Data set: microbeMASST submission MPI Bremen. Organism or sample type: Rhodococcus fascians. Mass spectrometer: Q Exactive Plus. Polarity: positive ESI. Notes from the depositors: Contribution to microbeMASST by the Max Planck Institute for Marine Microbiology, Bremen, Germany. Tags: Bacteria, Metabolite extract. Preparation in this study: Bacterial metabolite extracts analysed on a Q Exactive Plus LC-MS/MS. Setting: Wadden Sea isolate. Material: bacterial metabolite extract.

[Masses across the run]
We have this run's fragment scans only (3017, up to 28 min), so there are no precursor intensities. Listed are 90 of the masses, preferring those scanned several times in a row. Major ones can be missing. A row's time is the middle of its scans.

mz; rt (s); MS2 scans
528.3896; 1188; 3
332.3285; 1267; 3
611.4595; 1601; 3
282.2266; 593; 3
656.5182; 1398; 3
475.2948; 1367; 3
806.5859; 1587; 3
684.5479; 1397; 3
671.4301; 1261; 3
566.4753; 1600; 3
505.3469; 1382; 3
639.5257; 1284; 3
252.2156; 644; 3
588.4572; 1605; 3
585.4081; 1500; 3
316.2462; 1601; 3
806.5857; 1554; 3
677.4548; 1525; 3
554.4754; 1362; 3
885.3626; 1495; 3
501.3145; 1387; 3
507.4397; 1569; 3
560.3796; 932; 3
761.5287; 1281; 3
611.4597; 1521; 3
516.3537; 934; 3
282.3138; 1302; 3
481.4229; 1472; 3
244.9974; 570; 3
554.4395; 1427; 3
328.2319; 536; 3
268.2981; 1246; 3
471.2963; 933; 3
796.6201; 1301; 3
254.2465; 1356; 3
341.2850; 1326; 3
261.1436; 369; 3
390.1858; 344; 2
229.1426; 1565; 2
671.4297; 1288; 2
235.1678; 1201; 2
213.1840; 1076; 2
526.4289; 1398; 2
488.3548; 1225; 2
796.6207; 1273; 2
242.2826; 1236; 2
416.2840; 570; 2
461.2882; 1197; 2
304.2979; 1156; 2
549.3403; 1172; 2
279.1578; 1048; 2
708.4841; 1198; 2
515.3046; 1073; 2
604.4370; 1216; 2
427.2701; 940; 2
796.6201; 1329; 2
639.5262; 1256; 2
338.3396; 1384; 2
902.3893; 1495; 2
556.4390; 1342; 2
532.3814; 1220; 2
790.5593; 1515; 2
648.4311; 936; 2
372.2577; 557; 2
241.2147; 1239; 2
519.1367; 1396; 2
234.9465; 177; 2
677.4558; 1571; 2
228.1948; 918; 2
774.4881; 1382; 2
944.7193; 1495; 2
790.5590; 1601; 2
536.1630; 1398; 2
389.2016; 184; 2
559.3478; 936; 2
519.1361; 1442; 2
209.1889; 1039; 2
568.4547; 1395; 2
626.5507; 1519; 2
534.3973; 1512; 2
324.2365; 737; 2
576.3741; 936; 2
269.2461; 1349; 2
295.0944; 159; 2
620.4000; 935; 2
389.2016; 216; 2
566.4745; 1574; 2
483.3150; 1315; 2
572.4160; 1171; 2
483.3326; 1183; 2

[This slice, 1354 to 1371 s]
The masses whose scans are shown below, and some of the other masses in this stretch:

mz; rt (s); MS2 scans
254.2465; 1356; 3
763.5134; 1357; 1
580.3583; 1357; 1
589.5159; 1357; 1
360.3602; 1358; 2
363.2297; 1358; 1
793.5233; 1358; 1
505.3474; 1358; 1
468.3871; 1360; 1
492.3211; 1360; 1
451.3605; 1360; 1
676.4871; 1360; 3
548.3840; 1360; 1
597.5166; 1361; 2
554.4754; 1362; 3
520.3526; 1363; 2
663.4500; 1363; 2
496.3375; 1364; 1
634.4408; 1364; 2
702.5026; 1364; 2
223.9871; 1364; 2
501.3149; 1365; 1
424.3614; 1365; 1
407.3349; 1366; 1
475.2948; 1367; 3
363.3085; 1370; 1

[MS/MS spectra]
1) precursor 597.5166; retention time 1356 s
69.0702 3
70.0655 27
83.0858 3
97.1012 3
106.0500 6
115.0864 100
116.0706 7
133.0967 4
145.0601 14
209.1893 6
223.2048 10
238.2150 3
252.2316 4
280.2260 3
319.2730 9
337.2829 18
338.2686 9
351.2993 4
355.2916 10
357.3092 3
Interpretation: Likely formula C35H68N2O5 ([M+H]+, ion C35H69N2O5+). Confidence 0.98. Likely class: Carboxylic acids and derivatives.
Fragment ions:
  70.0655 = C4H8N+
  106.0500 = C3H8NO3+
  115.0864 = C5H11N2O+
  116.0706 = C5H10NO2+
  133.0967 = C5H13N2O2+
  145.0601 = C5H9N2O3+
  209.1893 = C14H25O+
  223.2048 = C15H27O+
  252.2316 = C16H30NO+
  319.2730 = C20H35N2O+
  338.2686 = C20H36NO3+
Candidates for C35H68N2O5 [M+H]+, with the chance of each:
  CCCCCCCCCCCCC(CC(=O)NC(CCCN)C(=O)O)OC(=O)CCCCCCCCCCCC(C)C (in silico), p=10%
  CC(C)CCCCCCCCCCCC(=O)OC(CCCCCCCCCC(C)C)CC(=O)NC(CCCN)C(=O)O (in silico), p=5%
  CCCCCCCCCCCCCCC(=O)OC(CCCCCCC)CCCCCCC(=O)NC(CCCN)C(=O)O, p=3%
  5-amino-2-(9-undecanoyloxynonadecanoylamino)pentanoic acid, CCCCCCCCCCC(=O)OC(CCCCCCCCCC)CCCCCCCC(=O)NC(CCCN)C(=O)O, p=3%
  something else, p=79%

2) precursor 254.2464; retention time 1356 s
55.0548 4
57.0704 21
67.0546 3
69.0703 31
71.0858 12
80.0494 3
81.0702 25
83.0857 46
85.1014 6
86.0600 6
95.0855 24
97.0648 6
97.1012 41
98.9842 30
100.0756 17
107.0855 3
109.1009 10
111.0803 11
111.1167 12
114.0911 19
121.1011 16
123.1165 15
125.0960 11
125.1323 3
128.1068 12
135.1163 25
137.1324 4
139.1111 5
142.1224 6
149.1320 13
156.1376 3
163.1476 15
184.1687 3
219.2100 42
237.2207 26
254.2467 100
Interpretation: Likely formula C16H31NO ([M+H]+, ion C16H32NO+). Confidence 0.75. Likely class: Fatty Acyls.
Fragment ions:
  55.0548 = C4H7+
  57.0704 = C4H9+
  67.0546 = C5H7+
  69.0703 = C5H9+
  71.0858 = C5H11+
  80.0494 = C5H6N+
  81.0702 = C6H9+
  83.0857 = C6H11+
  85.1014 = C6H13+
  86.0600 = C4H8NO+
  95.0855 = C7H11+
  97.0648 = C6H9O+
  97.1012 = C7H13+
  100.0756 = C5H10NO+
  107.0855 = C8H11+
  109.1009 = C8H13+
  111.0803 = C7H11O+
  111.1167 = C8H15+
  114.0911 = C6H12NO+
  121.1011 = C9H13+
  125.0960 = C8H13O+
  125.1323 = C9H17+
  128.1068 = C7H14NO+
  135.1163 = C10H15+
  137.1324 = C10H17+
  139.1111 = C9H15O+
  142.1224 = C8H16NO+
  156.1376 = C9H18NO+ loss of C7H14
  184.1687 = C11H22NO+ loss of C5H10
  219.2100 = C16H27+ loss of H2O + NH3
  237.2207 = C16H29O+ loss of NH3
  254.2467 = C16H32NO+ precursor

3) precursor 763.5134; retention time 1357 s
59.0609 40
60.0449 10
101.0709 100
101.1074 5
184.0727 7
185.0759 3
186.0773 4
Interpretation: Fragments with one fitting formula: 101.0709 C4H9N2O+, 60.0449 C2H6NO+, 59.0609 C2H7N2+. No formula scored well. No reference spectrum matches.

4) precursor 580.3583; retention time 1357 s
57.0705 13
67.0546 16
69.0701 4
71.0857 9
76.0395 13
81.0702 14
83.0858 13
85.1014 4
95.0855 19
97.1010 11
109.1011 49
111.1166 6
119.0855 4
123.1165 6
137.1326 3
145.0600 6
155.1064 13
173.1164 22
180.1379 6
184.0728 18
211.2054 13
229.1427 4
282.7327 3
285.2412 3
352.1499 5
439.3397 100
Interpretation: Composition C28H55NO9P+; not identified further. Confidence 1.00. Likely class: Glycerophospholipids.
Fragment ions:
  57.0705 = C4H9+
  67.0546 = C5H7+
  69.0701 = C5H9+
  71.0857 = C5H11+
  76.0395 = C2H6NO2+
  81.0702 = C6H9+
  83.0858 = C6H11+
  95.0855 = C7H11+
  97.1010 = C7H13+
  109.1011 = C8H13+
  111.1166 = C8H15+
  155.1064 = C9H15O2+
  173.1164 = C9H17O3+
  180.1379 = C11H18NO+
  184.0728 = C5H15NO4P+
  211.2054 = C14H27O+
  352.1499 = C14H27NO7P+
  439.3397 = C26H47O5+

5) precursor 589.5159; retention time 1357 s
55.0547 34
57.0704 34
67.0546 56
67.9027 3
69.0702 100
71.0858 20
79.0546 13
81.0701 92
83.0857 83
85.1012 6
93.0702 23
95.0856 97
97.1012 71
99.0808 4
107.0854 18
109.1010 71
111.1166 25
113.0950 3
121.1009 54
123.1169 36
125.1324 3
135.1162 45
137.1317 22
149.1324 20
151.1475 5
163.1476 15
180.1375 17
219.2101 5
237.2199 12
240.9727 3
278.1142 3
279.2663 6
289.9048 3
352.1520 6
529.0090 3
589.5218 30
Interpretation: Composition C38H69O4+; not identified further. Confidence 0.99. Likely class: Glycerolipids.
Fragment ions:
  55.0547 = C4H7+
  57.0704 = C4H9+
  67.0546 = C5H7+
  69.0702 = C5H9+
  71.0858 = C5H11+
  79.0546 = C6H7+
  81.0701 = C6H9+
  83.0857 = C6H11+
  85.1012 = C6H13+
  93.0702 = C7H9+
  95.0856 = C7H11+
  97.1012 = C7H13+
  99.0808 = C6H11O+
  107.0854 = C8H11+
  109.1010 = C8H13+
  111.1166 = C8H15+
  121.1009 = C9H13+
  135.1162 = C10H15+
  137.1317 = C10H17+
  149.1324 = C11H17+
  151.1475 = C11H19+
  163.1476 = C12H19+
  219.2101 = C16H27+
  237.2199 = C16H29O+
  589.5218 = C38H69O4+ precursor

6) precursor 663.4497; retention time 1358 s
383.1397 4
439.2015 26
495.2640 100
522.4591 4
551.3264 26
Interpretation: Putatively Tris(2,4-di-tert-butylphenyl)phosphate (C42H63O4P, [M+H]+): c1c(C(C)(C)C)ccc(OP(=O)(Oc2ccc(C(C)(C)C)cc2C(C)(C)C)Oc2ccc(C(C)(C)C)cc2C(C)(C)C)c1C(C)(C)C Stereochemistry is not determined.
Fragment ions:
  383.1397 = C22H24O4P+
  439.2015 = C26H32O4P+
  495.2640 = C30H40O4P+
  551.3264 = C34H48O4P+

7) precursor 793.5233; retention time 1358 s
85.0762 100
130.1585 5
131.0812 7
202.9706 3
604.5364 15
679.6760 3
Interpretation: Fragments with one fitting formula: 131.0812 C5H11N2O2+, 130.1585 C8H20N+, 85.0762 C4H9N2+. No formula scored well. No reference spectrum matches.

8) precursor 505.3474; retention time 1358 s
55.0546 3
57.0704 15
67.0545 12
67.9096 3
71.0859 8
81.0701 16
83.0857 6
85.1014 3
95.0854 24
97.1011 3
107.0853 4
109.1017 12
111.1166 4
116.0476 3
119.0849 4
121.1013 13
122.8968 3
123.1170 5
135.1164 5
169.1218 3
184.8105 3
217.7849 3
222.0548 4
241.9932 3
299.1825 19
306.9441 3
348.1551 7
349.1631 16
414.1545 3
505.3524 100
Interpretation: Fragments with one fitting formula: 135.1164 C10H15+, 121.1013 C9H13+, 119.0849 C9H11+, 111.1166 C8H15+, 109.1017 C8H13+, 107.0853 C8H11+, 97.1011 C7H13+, 95.0854 C7H11+, 85.1014 C6H13+, 83.0857 C6H11+, 81.0701 C6H9+, 71.0859 C5H11+, 67.0545 C5H7+, 57.0704 C4H9+, 55.0546 C4H7+. Formula candidates: C34H49OS+ 0.27; C28H50NaO6+ 0.11. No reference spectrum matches.

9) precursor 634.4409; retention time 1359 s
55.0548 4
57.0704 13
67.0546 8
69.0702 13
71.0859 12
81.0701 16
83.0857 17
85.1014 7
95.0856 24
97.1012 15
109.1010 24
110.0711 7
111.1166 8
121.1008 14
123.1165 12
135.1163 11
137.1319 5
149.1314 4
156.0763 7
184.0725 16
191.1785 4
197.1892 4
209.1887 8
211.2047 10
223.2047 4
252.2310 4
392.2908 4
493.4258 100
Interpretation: Composition C33H65NO8P+; not identified further. Confidence 0.99. Likely class: Glycerophospholipids.
Fragment ions:
  57.0704 = C4H9+
  67.0546 = C5H7+
  69.0702 = C5H9+
  71.0859 = C5H11+
  81.0701 = C6H9+
  83.0857 = C6H11+
  85.1014 = C6H13+
  95.0856 = C7H11+
  97.1012 = C7H13+
  109.1010 = C8H13+
  111.1166 = C8H15+
  121.1008 = C9H13+
  135.1163 = C10H15+
  137.1319 = C10H17+
  184.0725 = C5H15NO4P+
  191.1785 = C14H23+
  209.1887 = C14H25O+
  211.2047 = C14H27O+
  223.2047 = C15H27O+
  252.2310 = C16H30NO+
  493.4258 = C31H57O4+

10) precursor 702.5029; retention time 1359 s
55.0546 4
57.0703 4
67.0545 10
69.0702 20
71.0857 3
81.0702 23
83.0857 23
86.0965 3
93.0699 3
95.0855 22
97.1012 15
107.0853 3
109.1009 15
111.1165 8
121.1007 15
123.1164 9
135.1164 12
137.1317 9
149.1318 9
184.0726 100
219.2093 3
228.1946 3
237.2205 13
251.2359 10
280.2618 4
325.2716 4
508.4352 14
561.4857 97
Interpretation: Composition C38H73NO8P+; not identified further. Confidence 1.00.
Fragment ions:
  55.0546 = C4H7+
  67.0545 = C5H7+
  69.0702 = C5H9+
  81.0702 = C6H9+
  83.0857 = C6H11+
  95.0855 = C7H11+
  97.1012 = C7H13+
  109.1009 = C8H13+
  111.1165 = C8H15+
  121.1007 = C9H13+
  135.1164 = C10H15+
  137.1317 = C10H17+
  149.1318 = C11H17+
  184.0726 = C5H15NO4P+
  237.2205 = C16H29O+
  251.2359 = C17H31O+
  508.4352 = C31H58NO4+
  561.4857 = C36H65O4+

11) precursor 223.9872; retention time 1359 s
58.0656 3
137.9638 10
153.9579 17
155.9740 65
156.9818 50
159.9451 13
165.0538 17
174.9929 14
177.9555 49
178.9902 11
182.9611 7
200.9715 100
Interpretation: Likely inorganic or metal-containing ion. Confidence 0.80.

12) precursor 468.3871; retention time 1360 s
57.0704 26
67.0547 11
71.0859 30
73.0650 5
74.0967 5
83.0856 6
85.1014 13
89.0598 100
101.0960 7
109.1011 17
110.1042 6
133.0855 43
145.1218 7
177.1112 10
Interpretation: Tentatively Hexaethylene glycol monododecyl ether, CCCCCCCCCCCCOCCOCCOCCOCCOCCOCCO or a related isomer (C24H50O7, [M+NH4]+). Confidence 0.54.
Fragment ions:
  57.0704 = C4H9+
  67.0547 = C5H7+
  71.0859 = C5H11+
  73.0650 = C4H9O+
  83.0856 = C6H11+
  85.1014 = C6H13+
  101.0960 = C6H13O+
  109.1011 = C8H13+
  145.1218 = C8H17O2+

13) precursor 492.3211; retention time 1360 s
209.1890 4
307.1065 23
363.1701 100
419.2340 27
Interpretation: Likely formula C28H43O4P ([M+NH4]+, ion C28H47NO4P+). Confidence 0.80.
Fragment ions:
  209.1890 = C14H25O+
  363.1701 = C20H28O4P+
  419.2340 = C24H36O4P+ loss of C4H11N
Candidates for C28H43O4P [M+NH4]+, with the chance of each:
  bis(2,4-ditert-butylphenyl) hydrogen phosphate, CC(C)(C)c1ccc(OP(=O)(O)Oc2ccc(C(C)(C)C)cc2C(C)(C)C)c(C(C)(C)C)c1, p=44%
  something else, p=56%

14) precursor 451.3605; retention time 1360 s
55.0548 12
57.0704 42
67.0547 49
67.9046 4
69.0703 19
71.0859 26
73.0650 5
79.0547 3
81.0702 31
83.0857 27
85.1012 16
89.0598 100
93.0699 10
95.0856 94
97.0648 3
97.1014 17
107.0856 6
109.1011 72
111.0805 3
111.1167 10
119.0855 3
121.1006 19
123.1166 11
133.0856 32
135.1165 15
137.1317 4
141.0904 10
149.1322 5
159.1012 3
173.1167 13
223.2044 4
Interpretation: Appears at about the same time as scan 12, and together they fit one molecule, C24H50O7, as [M+NH4]+ there and [M+H]+ here. So this ion is probably C24H51O7+.
Fragment ions:
  55.0548 = C4H7+
  57.0704 = C4H9+
  67.0547 = C5H7+
  69.0703 = C5H9+
  71.0859 = C5H11+
  73.0650 = C4H9O+
  81.0702 = C6H9+
  83.0857 = C6H11+
  85.1012 = C6H13+
  93.0699 = C7H9+
  95.0856 = C7H11+
  97.1014 = C7H13+
  107.0856 = C8H11+
  109.1011 = C8H13+
  111.1167 = C8H15+
  121.1006 = C9H13+
  135.1165 = C10H15+
  141.0904 = C8H13O2+
  149.1322 = C11H17+
  173.1167 = C9H17O3+
  223.2044 = C15H27O+

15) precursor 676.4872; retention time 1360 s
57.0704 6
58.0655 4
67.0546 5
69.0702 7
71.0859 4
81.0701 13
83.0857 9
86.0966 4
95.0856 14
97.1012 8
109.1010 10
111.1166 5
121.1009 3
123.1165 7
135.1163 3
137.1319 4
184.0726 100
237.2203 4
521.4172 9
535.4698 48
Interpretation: Composition C36H71NO8P+; not identified further. Confidence 1.00. Likely class: Glycerophospholipids.
Fragment ions:
  57.0704 = C4H9+
  67.0546 = C5H7+
  69.0702 = C5H9+
  71.0859 = C5H11+
  81.0701 = C6H9+
  83.0857 = C6H11+
  95.0856 = C7H11+
  97.1012 = C7H13+
  109.1010 = C8H13+
  111.1166 = C8H15+
  184.0726 = C5H15NO4P+
  521.4172 = C32H57O5+
  535.4698 = C34H63O4+

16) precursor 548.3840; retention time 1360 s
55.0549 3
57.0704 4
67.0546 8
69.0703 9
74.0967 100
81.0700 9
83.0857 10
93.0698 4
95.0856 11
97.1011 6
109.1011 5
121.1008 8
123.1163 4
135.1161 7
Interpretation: Fragments with one fitting formula: 135.1161 C10H15+, 121.1008 C9H13+, 109.1011 C8H13+, 97.1011 C7H13+, 95.0856 C7H11+, 83.0857 C6H11+, 81.0700 C6H9+, 74.0967 C4H12N+, 69.0703 C5H9+, 67.0546 C5H7+. Formula candidates: C32H55NO4P+ 0.12. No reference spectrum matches.

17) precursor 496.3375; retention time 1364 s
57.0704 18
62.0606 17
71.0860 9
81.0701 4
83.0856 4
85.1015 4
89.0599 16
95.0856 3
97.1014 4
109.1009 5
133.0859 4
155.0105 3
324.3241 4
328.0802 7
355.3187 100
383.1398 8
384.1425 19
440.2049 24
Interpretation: Level 3: LPE 19:0 | C24H50NO7P | [M+H]+.
Fragment ions:
  57.0704 = C4H9+
  62.0606 = C2H8NO+
  71.0860 = C5H11+
  81.0701 = C6H9+
  109.1009 = C8H13+
  355.3187 = C22H43O3+

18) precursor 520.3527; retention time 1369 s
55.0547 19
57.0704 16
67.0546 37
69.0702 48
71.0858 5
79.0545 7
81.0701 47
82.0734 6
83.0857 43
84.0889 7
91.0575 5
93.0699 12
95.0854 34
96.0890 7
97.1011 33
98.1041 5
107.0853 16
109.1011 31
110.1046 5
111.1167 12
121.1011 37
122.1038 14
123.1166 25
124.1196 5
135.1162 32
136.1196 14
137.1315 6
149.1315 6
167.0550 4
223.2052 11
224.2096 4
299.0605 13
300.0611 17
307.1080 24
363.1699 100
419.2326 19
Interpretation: [M+NH4]+ of C30H47O4P; best candidate, uncertain: bis(2,4-ditert-butylphenyl) ethyl phosphate, CCOP(=O)(Oc1ccc(C(C)(C)C)cc1C(C)(C)C)Oc1ccc(C(C)(C)C)cc1C(C)(C)C. A better scan would help confirm this. Confidence 0.57.
Fragment ions:
  55.0547 = C4H7+
  57.0704 = C4H9+
  67.0546 = C5H7+
  69.0702 = C5H9+
  71.0858 = C5H11+
  79.0545 = C6H7+
  81.0701 = C6H9+
  83.0857 = C6H11+
  93.0699 = C7H9+
  95.0854 = C7H11+
  97.1011 = C7H13+
  107.0853 = C8H11+
  109.1011 = C8H13+
  111.1167 = C8H15+
  121.1011 = C9H13+
  135.1162 = C10H15+
  137.1315 = C10H17+
  149.1315 = C11H17+
  223.2052 = C15H27O+
  307.1080 = C16H20O4P+
  363.1699 = C20H28O4P+
  419.2326 = C24H36O4P+
Candidates for C30H47O4P [M+NH4]+, with the chance of each:
  bis(2,4-ditert-butylphenyl) ethyl phosphate, CCOP(=O)(Oc1ccc(C(C)(C)C)cc1C(C)(C)C)Oc1ccc(C(C)(C)C)cc1C(C)(C)C, p=57%
  something else, p=43%

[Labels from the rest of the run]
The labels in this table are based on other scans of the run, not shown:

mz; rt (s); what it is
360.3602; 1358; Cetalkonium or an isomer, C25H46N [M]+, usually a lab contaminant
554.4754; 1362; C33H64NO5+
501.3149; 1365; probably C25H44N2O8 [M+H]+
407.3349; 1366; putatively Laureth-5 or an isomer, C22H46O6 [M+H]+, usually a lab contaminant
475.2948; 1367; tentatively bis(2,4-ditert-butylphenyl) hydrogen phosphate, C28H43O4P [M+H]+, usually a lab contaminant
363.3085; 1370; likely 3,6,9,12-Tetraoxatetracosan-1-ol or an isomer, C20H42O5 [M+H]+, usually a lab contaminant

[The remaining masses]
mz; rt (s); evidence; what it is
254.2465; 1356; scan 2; probably C16H31NO [M+H]+
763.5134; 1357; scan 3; not assigned
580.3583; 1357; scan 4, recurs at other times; C28H55NO9P+ (perhaps background, or a peak's tail)
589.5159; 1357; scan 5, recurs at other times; C38H69O4+ (perhaps background, or a peak's tail)
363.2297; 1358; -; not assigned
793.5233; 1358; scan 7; not assigned
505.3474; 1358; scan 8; not assigned
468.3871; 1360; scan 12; tentatively Hexaethylene glycol monododecyl ether or an isomer, C24H50O7 [M+NH4]+, usually a lab contaminant
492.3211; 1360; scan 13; probably C28H43O4P [M+NH4]+
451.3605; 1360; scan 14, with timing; probably [M+H]+ of the molecule that gives 468.3871 (tentatively Hexaethylene glycol monododecyl ether or an isomer), usually a lab contaminant
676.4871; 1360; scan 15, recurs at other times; C36H71NO8P+ (perhaps background, or a peak's tail)
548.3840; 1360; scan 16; not assigned
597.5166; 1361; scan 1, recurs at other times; probably C35H68N2O5 [M+H]+ (perhaps background, or a peak's tail)
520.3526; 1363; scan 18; tentatively bis(2,4-ditert-butylphenyl) ethyl phosphate, C30H47O4P [M+NH4]+, usually a lab contaminant
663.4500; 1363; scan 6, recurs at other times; putatively Tris(2,4-di-tert-butylphenyl)phosphate, C42H63O4P [M+H]+, usually a lab contaminant (perhaps background, or a peak's tail)
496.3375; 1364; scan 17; LPE 19:0, C24H50NO7P [M+H]+
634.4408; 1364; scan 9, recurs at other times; C33H65NO8P+ (perhaps background, or a peak's tail)
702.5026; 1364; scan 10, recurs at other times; C38H73NO8P+ (perhaps background, or a peak's tail)
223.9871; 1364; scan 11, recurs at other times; probably an inorganic or metal-containing ion (perhaps background, or a peak's tail)
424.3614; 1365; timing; probably [M+NH4]+ of the molecule that gives 407.3349 (putatively Laureth-5 or an isomer), usually a lab contaminant

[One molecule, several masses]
- At 1360 s, 2 masses probably come from one molecule, tentatively Hexaethylene glycol monododecyl ether or an isomer (C24H50O7), usually a lab contaminant: 468.3871 [M+NH4]+ and 451.3605 [M+H]+.
- At 1366 s, 2 masses probably come from one molecule, putatively Laureth-5 or an isomer (C22H46O6), usually a lab contaminant: 407.3349 [M+H]+ and 424.3614 [M+NH4]+.